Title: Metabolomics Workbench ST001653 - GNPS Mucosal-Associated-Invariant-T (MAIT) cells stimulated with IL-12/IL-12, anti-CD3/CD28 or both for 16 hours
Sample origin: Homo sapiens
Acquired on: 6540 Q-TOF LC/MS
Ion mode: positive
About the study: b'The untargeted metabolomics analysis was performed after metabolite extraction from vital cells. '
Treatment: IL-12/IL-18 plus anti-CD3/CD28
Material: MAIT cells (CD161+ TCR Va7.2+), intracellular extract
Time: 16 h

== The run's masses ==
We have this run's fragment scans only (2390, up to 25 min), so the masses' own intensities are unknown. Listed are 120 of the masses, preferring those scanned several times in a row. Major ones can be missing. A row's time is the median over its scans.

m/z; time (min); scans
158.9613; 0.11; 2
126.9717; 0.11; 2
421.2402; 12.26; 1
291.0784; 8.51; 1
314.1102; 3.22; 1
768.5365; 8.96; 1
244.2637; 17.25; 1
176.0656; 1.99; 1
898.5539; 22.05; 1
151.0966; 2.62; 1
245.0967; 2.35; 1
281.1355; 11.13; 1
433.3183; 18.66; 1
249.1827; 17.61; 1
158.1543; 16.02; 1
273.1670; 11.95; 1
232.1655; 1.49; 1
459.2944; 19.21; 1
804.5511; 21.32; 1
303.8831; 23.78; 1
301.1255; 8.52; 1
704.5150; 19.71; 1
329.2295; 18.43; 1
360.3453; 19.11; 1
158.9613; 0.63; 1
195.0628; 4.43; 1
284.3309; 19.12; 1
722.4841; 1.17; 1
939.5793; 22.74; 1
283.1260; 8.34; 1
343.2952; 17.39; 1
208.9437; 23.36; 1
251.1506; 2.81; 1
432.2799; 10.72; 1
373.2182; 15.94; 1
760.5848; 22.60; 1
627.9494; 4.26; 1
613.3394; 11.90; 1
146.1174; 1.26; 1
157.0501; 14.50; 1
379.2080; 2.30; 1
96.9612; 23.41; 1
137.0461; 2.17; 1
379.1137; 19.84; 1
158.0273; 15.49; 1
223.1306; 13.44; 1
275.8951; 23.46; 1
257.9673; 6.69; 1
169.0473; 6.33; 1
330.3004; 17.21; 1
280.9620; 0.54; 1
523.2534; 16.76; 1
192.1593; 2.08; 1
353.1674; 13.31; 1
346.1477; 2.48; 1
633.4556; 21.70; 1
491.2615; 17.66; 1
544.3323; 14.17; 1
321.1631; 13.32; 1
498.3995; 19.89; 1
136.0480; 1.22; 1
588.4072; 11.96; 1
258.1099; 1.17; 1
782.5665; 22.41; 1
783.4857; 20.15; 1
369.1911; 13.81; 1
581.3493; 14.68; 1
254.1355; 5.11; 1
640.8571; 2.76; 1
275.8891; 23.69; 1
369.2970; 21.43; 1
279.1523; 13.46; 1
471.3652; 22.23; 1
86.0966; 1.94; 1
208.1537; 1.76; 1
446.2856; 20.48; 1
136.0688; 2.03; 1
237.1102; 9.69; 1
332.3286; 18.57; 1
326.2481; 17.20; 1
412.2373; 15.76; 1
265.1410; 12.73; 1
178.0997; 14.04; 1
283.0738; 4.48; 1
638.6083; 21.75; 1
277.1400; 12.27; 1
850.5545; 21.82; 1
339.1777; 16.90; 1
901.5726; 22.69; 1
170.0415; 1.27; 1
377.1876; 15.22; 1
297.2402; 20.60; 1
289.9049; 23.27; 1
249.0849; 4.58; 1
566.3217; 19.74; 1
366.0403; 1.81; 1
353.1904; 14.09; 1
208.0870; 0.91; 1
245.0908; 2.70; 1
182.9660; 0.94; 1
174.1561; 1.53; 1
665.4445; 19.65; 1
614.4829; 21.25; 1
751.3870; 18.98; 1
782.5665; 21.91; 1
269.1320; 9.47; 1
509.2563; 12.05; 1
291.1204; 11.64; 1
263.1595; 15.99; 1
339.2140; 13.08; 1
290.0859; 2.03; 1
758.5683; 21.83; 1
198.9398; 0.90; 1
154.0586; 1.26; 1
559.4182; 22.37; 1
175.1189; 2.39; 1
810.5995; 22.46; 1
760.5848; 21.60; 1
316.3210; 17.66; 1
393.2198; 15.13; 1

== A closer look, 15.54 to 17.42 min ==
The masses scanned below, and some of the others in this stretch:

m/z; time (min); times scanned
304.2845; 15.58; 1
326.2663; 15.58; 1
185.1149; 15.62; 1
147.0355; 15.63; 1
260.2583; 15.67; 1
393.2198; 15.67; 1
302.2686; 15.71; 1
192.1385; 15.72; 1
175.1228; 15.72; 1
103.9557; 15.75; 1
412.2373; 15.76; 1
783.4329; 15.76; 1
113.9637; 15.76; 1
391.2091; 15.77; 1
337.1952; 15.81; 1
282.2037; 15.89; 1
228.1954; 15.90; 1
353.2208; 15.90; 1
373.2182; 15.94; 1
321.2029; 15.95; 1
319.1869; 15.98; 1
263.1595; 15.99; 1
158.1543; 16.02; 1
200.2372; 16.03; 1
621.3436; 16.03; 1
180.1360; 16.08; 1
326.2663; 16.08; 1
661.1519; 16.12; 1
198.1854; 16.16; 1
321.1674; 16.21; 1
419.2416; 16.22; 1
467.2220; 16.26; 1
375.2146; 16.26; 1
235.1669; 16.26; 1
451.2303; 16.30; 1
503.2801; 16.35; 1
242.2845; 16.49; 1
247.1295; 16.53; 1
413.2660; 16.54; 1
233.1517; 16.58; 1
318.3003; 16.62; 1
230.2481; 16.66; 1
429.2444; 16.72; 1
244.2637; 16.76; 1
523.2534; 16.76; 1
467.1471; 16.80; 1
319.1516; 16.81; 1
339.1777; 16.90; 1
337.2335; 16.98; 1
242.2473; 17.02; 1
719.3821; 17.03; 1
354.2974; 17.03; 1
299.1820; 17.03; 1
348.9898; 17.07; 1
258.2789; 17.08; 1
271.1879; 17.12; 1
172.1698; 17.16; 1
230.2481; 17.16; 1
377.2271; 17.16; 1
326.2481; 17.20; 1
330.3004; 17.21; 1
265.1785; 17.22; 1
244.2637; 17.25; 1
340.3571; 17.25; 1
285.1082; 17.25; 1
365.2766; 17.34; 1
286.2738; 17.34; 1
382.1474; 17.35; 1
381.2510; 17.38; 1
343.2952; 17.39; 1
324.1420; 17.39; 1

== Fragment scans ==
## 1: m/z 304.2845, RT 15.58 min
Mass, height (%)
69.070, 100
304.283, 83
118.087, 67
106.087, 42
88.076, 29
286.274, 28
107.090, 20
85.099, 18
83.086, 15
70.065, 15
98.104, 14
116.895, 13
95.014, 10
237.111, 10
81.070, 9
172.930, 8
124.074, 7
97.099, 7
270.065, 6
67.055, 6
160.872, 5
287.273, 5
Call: Composition C17H38NO3+; not identified further.
Peaks: 67.055 = C5H7+; 69.070 = C5H9+; 70.065 = C4H8N+; 81.070 = C6H9+; 83.086 = C6H11+; 88.076 = C4H10NO+; 106.087 = C4H12NO2+ loss of C13H26O; 118.087 = C5H12NO2+ loss of C12H26O; 286.274 = C17H36NO2+ loss of H2O; 304.283 = precursor

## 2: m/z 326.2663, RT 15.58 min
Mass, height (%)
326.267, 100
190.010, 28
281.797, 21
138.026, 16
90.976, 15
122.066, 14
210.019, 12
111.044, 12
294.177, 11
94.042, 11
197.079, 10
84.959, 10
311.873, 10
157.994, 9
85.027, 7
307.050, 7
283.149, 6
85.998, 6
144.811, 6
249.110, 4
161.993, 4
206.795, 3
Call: Composition C17H37NNaO3+; not identified further. This ion alone may not settle the call. Some main peaks are unassigned, so the spectrum may be mixed.

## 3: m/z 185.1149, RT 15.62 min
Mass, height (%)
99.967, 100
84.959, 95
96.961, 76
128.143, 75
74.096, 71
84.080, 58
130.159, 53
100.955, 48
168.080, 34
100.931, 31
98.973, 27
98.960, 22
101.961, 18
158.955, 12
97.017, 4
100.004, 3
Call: Low-mass fragments fit 74.096 C4H12N+.

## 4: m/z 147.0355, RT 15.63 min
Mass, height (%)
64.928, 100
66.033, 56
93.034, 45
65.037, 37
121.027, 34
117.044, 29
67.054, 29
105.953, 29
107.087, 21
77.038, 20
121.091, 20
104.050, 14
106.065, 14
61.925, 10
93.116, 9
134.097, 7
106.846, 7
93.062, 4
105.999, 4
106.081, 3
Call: Low-mass fragments fit 67.054 C5H7+.

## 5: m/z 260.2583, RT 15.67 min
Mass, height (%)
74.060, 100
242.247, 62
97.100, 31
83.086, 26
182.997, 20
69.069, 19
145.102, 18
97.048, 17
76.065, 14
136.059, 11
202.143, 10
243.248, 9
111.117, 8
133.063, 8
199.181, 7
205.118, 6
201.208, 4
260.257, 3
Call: C15H34NO2+; most likely C15H33NO2 as [M+H]+. No structure assigned.
Peaks: 69.069 = C5H9+; 74.060 = C3H8NO+ loss of C12H26O; 83.086 = C6H11+; 111.117 = C8H15+; 242.247 = C15H32NO+ loss of H2O; 260.257 = precursor

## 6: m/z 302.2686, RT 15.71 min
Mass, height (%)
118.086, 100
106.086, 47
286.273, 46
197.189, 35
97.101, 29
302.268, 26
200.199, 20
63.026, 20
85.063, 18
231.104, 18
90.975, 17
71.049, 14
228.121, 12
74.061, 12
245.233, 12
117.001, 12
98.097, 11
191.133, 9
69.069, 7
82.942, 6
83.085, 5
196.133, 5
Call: Composition C17H36NO3+; not identified further.
Peaks: 69.069 = C5H9+; 71.049 = C4H7O+; 74.061 = C3H8NO+; 83.085 = C6H11+; 97.101 = C7H13+; 98.097 = C6H12N+; 106.086 = C4H12NO2+ loss of C13H24O; 118.086 = C5H12NO2+ loss of C12H24O; 197.189 = C13H25O+ loss of C4H11NO2; 302.268 = precursor

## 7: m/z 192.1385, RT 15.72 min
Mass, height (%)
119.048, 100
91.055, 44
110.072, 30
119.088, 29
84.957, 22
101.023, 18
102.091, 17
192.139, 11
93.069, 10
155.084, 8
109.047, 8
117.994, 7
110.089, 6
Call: Composition C12H18NO+; not identified further. Some main peaks are unassigned, so the spectrum may be mixed.

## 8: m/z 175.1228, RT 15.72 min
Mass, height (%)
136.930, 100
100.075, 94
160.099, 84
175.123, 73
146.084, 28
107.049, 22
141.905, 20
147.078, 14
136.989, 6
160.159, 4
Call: Tentative composition C11H15N2+. A better scan would help confirm this. Some main peaks are unassigned, so the spectrum may be mixed.

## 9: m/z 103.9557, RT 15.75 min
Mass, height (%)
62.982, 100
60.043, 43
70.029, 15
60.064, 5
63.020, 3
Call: Reads as inorganic or metal-containing ion. A better scan would help confirm this.

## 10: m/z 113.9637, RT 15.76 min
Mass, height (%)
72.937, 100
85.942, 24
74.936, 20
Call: Reads as inorganic or metal-containing ion.

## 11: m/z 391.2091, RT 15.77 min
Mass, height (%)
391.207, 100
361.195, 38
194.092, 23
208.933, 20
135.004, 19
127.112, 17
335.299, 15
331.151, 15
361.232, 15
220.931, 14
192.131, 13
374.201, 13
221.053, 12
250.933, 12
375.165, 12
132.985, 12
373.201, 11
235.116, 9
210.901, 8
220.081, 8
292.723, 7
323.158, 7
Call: Tentative composition C20H32NaO6+.

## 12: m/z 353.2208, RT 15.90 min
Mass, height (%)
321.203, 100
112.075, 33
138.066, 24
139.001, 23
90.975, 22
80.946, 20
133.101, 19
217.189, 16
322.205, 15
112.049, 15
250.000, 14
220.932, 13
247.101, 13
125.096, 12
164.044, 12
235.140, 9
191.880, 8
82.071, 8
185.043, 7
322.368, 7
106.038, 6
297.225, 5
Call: Low-mass fragments fit 133.101 C10H13+, 125.096 C8H13O+.

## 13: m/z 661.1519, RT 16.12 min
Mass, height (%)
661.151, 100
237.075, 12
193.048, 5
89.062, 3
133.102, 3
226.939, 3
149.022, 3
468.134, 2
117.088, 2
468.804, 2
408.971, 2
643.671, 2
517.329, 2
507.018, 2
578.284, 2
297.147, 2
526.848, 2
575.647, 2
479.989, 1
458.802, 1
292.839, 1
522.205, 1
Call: Tentative composition C32H30NaO14+.

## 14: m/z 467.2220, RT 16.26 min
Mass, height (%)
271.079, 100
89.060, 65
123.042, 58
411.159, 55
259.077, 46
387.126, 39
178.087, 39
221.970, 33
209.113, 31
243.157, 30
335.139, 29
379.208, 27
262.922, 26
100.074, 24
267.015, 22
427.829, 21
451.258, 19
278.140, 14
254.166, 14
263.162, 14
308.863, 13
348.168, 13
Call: Losses from the precursor: C4H8 to 411.159. Low-mass fragments fit 89.060 C4H9O2+.

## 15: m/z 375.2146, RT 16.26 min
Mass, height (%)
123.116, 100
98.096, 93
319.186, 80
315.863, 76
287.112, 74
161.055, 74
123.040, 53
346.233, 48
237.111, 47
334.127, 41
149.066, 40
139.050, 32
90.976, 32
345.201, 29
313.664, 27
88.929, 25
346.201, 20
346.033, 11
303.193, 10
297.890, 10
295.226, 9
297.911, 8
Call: Low-mass fragments fit 139.050 C6H7N2O2+, 123.116 C9H15+, 98.096 C6H12N+.

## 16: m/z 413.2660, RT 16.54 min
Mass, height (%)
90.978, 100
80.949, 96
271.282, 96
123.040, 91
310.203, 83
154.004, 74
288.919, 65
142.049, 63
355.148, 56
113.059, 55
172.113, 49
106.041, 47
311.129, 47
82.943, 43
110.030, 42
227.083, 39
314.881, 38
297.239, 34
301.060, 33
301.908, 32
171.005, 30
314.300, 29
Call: Low-mass fragments fit 172.113 C12H14N+, 142.049 C6H8NO3+.

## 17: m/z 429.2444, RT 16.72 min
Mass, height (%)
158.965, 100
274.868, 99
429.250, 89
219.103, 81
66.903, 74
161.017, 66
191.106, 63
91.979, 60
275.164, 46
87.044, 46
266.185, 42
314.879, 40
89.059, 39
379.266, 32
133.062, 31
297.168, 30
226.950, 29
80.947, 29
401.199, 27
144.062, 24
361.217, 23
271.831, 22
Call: Low-mass fragments fit 89.059 C4H9O2+, 87.044 C4H7O2+.

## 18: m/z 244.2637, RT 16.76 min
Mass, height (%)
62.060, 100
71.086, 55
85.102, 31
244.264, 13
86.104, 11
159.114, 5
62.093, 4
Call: C15H34NO+; most likely C15H33NO as [M+H]+. No structure assigned.
Chance of each structure for C15H33NO [M+H]+: 2-(tridecan-2-ylamino)ethanol, CCCCCCCCCCCC(C)NCCO 0.21; 1-(tridecan-2-ylamino)ethanol, CCCCCCCCCCCC(C)NC(C)O 0.07; not listed 0.72
Peaks: 62.060 = C2H8NO+ loss of C13H26; 71.086 = C5H11+ loss of C10H23NO; 85.102 = C6H13+ loss of C9H21NO; 244.264 = precursor

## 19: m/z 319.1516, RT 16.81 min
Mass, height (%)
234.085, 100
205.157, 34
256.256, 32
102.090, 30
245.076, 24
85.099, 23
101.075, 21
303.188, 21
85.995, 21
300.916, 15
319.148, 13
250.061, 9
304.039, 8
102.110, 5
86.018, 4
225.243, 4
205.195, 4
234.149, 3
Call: Tentative composition C16H24NaO5+.

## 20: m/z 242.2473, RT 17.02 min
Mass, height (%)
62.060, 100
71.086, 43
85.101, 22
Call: Composition C15H32NO+; not identified further.
Peaks: 62.060 = C2H8NO+ loss of C13H24; 71.086 = C5H11+ loss of C10H21NO; 85.101 = C6H13+ loss of C9H19NO

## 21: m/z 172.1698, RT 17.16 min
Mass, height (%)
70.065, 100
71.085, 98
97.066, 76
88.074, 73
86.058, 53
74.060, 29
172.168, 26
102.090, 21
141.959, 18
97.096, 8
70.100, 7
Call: C10H22NO+; most likely C10H21NO as [M+H]+. No structure assigned.
Chance of each structure for C10H21NO [M+H]+: Decanamide, CCCCCCCCCC(N)=O 0.14; WS-23, CNC(=O)C(C)(C(C)C)C(C)C 0.09; not listed 0.77
Peaks: 70.065 = C4H8N+ loss of C6H14O; 71.085 = C5H11+ loss of C5H11NO; 74.060 = C3H8NO+ loss of C7H14; 102.090 = C5H12NO+ loss of C5H10; 172.168 = precursor

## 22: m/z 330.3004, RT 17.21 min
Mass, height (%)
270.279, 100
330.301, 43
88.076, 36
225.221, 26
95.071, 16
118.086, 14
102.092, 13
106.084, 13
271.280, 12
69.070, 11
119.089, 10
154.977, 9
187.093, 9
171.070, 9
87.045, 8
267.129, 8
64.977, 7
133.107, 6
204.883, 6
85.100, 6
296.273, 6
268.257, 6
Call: Composition C19H40NO3+; not identified further.
Chance of each structure for C19H36O3 [M+NH4]+: 3-oxo-nonadecanoic acid, CCCCCCCCCCCCCCCCC(=O)CC(=O)O 0.11; not listed 0.89
Peaks: 69.070 = C5H9+; 88.076 = C4H10NO+; 118.086 = C5H12NO2+; 225.221 = C15H29O+ loss of C4H11NO2; 270.279 = C17H36NO+ loss of C2H4O2; 330.301 = precursor

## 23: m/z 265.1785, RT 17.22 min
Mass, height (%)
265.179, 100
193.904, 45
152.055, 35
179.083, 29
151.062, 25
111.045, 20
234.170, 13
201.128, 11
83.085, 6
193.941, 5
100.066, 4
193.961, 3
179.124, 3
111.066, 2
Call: Low-mass fragments fit 111.045 C6H7O2+, 83.085 C6H11+.

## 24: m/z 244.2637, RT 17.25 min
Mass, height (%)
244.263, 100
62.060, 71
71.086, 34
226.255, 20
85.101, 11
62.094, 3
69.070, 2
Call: C15H34NO+; most likely C15H33NO as [M+H]+. No structure assigned.
Chance of each structure for C15H33NO [M+H]+: 2-(tridecan-2-ylamino)ethanol, CCCCCCCCCCCC(C)NCCO 0.21; 1-(tridecan-2-ylamino)ethanol, CCCCCCCCCCCC(C)NC(C)O 0.07; not listed 0.72
Peaks: 62.060 = C2H8NO+ loss of C13H26; 71.086 = C5H11+ loss of C10H23NO; 85.101 = C6H13+ loss of C9H21NO; 244.263 = precursor

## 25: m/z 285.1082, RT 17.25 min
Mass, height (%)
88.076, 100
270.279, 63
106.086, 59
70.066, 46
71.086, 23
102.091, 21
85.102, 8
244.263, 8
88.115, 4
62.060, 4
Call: Low-mass fragments fit 106.086 C4H12NO2+, 88.076 C4H10NO+, 85.102 C6H13+, 71.086 C5H11+, 70.066 C4H8N+.

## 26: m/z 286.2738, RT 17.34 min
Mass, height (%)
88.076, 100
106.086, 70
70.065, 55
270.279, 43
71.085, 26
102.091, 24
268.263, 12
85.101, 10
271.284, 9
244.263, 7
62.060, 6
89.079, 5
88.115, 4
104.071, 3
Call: Composition C17H36NO2+; not identified further.
Peaks: 71.085 = C5H11+; 85.101 = C6H13+; 244.263 = C15H34NO+ loss of C2H2O; 268.263 = C17H34NO+ loss of H2O

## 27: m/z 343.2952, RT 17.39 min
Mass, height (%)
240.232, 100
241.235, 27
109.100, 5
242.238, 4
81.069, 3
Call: Composition C19H39N2O3+; not identified further. Class: Carboxylic acids and derivatives.
Peaks: 240.232 = C15H30NO+ loss of C4H9NO2

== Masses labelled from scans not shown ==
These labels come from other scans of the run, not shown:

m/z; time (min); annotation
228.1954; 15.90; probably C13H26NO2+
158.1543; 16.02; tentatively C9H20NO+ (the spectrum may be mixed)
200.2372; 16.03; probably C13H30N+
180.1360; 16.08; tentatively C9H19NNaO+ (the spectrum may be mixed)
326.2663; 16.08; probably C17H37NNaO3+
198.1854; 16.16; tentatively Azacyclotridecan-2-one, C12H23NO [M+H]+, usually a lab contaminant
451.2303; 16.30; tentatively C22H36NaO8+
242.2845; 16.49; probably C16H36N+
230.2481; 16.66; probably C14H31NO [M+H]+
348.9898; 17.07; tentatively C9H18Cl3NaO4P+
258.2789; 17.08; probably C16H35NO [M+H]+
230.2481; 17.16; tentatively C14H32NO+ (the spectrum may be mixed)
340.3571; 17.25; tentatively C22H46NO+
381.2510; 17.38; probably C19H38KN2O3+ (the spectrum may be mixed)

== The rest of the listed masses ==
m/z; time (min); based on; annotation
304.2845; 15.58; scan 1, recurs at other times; C17H38NO3+ (perhaps background, or a peak's tail)
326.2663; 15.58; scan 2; probably C17H37NNaO3+ (the spectrum may be mixed)
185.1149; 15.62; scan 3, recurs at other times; unknown (perhaps background, or a peak's tail)
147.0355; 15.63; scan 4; unknown
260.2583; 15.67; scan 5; probably C15H33NO2 [M+H]+
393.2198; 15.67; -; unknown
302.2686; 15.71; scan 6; C17H36NO3+
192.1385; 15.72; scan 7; probably C12H18NO+ (the spectrum may be mixed)
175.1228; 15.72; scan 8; tentatively C11H15N2+ (the spectrum may be mixed)
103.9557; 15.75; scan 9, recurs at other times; probably an inorganic or metal-containing ion (perhaps background, or a peak's tail)
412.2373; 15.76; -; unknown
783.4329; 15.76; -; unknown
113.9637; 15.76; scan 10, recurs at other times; probably an inorganic or metal-containing ion (perhaps background, or a peak's tail)
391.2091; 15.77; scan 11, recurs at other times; tentatively C20H32NaO6+ (perhaps background, or a peak's tail)
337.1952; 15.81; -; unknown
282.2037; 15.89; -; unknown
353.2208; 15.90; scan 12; unknown
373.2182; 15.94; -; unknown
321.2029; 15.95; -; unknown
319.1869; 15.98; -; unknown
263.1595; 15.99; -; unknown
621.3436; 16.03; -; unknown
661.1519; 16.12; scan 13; tentatively C32H30NaO14+
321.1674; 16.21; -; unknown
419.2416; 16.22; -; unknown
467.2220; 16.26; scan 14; unknown
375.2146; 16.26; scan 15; unknown
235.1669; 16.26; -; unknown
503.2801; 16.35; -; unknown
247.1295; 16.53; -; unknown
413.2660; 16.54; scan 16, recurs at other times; unknown (perhaps background, or a peak's tail)
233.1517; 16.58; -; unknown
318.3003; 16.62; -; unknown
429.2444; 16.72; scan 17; unknown
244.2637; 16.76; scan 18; probably C15H33NO [M+H]+
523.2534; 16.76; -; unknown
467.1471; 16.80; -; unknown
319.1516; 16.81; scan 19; tentatively C16H24NaO5+
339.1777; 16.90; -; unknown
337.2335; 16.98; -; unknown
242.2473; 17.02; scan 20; C15H32NO+
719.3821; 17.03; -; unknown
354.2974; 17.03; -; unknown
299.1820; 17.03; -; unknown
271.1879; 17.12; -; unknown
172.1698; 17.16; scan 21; probably C10H21NO [M+H]+
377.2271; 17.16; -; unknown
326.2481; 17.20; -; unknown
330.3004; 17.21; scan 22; C19H40NO3+
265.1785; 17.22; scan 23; unknown
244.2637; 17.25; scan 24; probably C15H33NO [M+H]+
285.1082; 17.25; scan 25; unknown
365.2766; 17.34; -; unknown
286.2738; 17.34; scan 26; C17H36NO2+
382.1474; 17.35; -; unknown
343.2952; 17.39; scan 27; C19H39N2O3+
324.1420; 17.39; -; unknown